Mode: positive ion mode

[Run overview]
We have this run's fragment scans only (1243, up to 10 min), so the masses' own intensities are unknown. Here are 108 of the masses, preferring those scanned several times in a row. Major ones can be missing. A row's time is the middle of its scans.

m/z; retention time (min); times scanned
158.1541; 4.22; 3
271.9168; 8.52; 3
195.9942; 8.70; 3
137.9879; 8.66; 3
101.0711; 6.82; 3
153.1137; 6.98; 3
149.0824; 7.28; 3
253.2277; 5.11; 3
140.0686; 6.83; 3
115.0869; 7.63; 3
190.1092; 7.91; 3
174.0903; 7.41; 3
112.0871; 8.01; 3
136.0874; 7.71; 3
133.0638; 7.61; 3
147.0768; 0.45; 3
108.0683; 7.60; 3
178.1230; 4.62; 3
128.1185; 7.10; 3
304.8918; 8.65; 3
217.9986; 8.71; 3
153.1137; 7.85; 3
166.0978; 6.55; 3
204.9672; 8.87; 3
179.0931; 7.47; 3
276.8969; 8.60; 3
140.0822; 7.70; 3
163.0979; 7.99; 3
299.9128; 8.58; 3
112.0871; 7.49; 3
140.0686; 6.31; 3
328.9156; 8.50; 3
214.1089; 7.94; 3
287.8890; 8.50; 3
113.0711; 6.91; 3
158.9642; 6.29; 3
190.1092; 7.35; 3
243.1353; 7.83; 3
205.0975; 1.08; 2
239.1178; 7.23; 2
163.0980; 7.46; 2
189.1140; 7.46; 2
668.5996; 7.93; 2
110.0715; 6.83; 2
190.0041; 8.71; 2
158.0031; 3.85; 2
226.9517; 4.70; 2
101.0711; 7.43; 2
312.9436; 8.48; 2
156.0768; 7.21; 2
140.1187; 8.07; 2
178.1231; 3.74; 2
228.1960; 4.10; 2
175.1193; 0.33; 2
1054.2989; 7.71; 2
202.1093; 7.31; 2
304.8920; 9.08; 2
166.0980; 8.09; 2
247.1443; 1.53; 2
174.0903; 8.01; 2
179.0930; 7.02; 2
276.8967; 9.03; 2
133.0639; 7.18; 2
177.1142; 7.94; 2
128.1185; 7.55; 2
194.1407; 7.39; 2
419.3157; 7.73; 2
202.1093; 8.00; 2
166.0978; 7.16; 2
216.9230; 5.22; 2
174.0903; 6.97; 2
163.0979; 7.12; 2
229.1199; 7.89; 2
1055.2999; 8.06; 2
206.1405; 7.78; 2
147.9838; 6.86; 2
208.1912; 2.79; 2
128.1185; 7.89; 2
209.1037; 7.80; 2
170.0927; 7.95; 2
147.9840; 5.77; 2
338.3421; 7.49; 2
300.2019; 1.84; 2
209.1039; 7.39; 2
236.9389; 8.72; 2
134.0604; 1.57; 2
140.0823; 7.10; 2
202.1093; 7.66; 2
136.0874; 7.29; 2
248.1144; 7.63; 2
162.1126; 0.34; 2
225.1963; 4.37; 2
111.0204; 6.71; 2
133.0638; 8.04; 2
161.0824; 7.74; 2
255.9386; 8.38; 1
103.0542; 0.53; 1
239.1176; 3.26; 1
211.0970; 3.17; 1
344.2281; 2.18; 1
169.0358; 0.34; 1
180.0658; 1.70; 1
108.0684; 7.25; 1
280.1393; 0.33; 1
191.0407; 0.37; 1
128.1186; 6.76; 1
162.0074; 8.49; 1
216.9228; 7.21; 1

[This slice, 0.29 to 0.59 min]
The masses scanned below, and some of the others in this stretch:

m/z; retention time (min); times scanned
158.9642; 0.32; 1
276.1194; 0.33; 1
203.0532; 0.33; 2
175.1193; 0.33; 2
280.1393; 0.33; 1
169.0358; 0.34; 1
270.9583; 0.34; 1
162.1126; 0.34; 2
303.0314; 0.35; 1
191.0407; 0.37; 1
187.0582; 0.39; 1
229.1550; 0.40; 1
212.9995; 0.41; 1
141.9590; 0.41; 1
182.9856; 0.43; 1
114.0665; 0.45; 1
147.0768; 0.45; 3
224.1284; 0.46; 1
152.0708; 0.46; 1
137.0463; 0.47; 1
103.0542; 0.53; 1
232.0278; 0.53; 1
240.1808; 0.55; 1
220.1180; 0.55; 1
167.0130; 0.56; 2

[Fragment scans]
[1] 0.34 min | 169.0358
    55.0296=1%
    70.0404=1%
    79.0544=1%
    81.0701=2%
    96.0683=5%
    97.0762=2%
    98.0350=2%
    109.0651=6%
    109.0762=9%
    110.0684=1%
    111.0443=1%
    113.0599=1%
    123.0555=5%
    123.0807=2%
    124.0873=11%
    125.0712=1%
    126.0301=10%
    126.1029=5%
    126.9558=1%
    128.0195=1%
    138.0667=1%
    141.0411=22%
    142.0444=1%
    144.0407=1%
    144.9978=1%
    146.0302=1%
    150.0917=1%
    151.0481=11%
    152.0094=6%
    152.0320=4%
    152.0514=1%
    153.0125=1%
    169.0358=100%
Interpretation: Likely Uric acid, O=c1[nH]c(=O)c2[nH]c(O)nc2[nH]1 (C5H4N4O3, [M+H]+).

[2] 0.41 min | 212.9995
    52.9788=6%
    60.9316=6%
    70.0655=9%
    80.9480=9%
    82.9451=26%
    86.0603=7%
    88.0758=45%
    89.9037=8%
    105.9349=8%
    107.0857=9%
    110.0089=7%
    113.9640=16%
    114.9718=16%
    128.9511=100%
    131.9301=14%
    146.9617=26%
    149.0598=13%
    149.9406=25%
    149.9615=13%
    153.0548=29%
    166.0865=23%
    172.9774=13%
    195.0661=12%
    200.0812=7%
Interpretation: Appears at about the same time as scan 1, and together they fit one molecule, C5H4N4O3, as [M+H]+ there and [M+2Na-H]+ here. Going by this scan only: Likely inorganic or metal-containing ion.

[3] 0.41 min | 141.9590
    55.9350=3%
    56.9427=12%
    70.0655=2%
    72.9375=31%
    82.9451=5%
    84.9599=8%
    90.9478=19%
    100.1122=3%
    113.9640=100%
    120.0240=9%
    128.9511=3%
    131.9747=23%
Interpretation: Likely inorganic or metal-containing ion.

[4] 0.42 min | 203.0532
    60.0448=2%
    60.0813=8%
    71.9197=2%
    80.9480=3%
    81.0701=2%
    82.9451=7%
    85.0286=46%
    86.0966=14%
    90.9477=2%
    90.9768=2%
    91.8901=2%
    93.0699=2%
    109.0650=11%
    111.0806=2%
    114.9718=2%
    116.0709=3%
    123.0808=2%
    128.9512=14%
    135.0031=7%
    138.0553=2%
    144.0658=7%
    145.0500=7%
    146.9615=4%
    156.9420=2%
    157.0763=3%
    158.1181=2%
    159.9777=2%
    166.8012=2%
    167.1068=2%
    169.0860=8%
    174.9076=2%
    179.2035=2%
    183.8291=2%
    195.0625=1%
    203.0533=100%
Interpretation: Small ions: 157.0763 C10H9N2+, 85.0286 C4H5O2+. Formula: undetermined. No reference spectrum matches.

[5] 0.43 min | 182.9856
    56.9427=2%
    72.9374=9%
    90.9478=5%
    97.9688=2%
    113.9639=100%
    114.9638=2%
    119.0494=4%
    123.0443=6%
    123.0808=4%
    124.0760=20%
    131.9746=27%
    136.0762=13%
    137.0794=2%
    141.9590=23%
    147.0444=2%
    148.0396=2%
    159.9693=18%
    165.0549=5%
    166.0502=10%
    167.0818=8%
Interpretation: Likely inorganic or metal-containing ion.

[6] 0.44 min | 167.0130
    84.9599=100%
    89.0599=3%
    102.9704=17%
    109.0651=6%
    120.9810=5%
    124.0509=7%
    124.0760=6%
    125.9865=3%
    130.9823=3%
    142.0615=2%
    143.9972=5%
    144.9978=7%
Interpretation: Likely inorganic or metal-containing ion.

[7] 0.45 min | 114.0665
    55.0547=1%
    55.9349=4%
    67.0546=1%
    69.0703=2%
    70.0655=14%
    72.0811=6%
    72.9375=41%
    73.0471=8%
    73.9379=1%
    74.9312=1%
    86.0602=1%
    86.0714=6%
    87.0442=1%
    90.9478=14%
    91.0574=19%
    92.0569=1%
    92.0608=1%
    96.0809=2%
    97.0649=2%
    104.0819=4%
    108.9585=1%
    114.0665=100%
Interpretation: The ion is C4H8N3O+. This scan alone may not settle the call.

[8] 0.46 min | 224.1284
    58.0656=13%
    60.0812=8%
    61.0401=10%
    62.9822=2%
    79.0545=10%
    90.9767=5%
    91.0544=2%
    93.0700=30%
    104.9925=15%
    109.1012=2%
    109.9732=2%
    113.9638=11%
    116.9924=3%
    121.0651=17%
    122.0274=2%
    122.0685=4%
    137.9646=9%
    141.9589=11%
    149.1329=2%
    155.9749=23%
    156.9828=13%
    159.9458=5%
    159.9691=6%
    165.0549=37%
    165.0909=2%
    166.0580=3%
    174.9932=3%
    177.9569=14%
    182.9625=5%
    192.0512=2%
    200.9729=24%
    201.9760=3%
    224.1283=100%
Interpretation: The ion is C12H18NO3+.

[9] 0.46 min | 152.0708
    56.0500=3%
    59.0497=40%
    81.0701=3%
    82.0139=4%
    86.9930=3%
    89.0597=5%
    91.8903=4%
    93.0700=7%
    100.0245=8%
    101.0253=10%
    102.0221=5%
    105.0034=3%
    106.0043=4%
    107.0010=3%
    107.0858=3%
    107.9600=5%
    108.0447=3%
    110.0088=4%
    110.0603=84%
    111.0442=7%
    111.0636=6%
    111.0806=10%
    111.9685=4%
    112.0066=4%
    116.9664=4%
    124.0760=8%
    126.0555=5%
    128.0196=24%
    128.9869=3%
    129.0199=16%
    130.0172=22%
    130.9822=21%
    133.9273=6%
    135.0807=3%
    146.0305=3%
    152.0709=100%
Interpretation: Likely Acetaminophen, CC(=O)Nc1ccc(O)cc1 (C8H9NO2, [M+H]+).
Peak assignments:
  59.0497 = C3H7O+
  93.0700 = C7H9+
  110.0603 = C6H8NO+
  111.0442 = C6H7O2+
  124.0760 = C7H10NO+
  126.0555 = C6H8NO2+
  152.0709 = precursor
Structure candidates for C8H9NO2 [M+H]+, most likely first:
  Acetaminophen, CC(=O)Nc1ccc(O)cc1: 0.86
  other: 0.14

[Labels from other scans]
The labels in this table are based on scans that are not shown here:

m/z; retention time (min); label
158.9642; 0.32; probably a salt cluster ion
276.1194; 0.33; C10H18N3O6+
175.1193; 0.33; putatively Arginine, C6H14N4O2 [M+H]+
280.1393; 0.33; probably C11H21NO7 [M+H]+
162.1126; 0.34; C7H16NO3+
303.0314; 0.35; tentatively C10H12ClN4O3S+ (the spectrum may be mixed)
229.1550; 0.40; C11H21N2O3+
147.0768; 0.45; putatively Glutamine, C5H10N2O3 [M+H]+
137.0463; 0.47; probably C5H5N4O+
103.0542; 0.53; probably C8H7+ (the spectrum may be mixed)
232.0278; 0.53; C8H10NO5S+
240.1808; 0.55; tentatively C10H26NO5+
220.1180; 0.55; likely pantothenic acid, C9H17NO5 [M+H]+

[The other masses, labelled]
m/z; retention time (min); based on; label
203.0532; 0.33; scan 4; not assigned
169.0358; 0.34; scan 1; likely Uric acid, C5H4N4O3 [M+H]+
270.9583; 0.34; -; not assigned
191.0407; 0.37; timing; probably [M+2Na-H]+ of the molecule that gives 147.0768 (putatively Glutamine)
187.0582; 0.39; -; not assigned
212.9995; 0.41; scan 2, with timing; probably [M+2Na-H]+ of the molecule that gives 169.0358 (likely Uric acid)
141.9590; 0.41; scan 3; probably an inorganic or metal-containing ion
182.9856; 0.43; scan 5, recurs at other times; probably an inorganic or metal-containing ion (perhaps background, or a peak's tail)
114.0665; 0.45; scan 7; probably C4H8N3O+
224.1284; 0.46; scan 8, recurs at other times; probably C12H18NO3+ (perhaps background, or a peak's tail)
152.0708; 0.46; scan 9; likely Acetaminophen, C8H9NO2 [M+H]+
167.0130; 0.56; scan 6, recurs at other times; probably an inorganic or metal-containing ion (perhaps background, or a peak's tail)

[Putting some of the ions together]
- At 0.34 min, 2 masses probably come from one molecule, likely Uric acid (C5H4N4O3): 169.0358 [M+H]+ and 212.9995 [M+2Na-H]+.
- At 0.45 min, 2 masses probably come from one molecule, putatively Glutamine (C5H10N2O3): 147.0768 [M+H]+ and 191.0407 [M+2Na-H]+.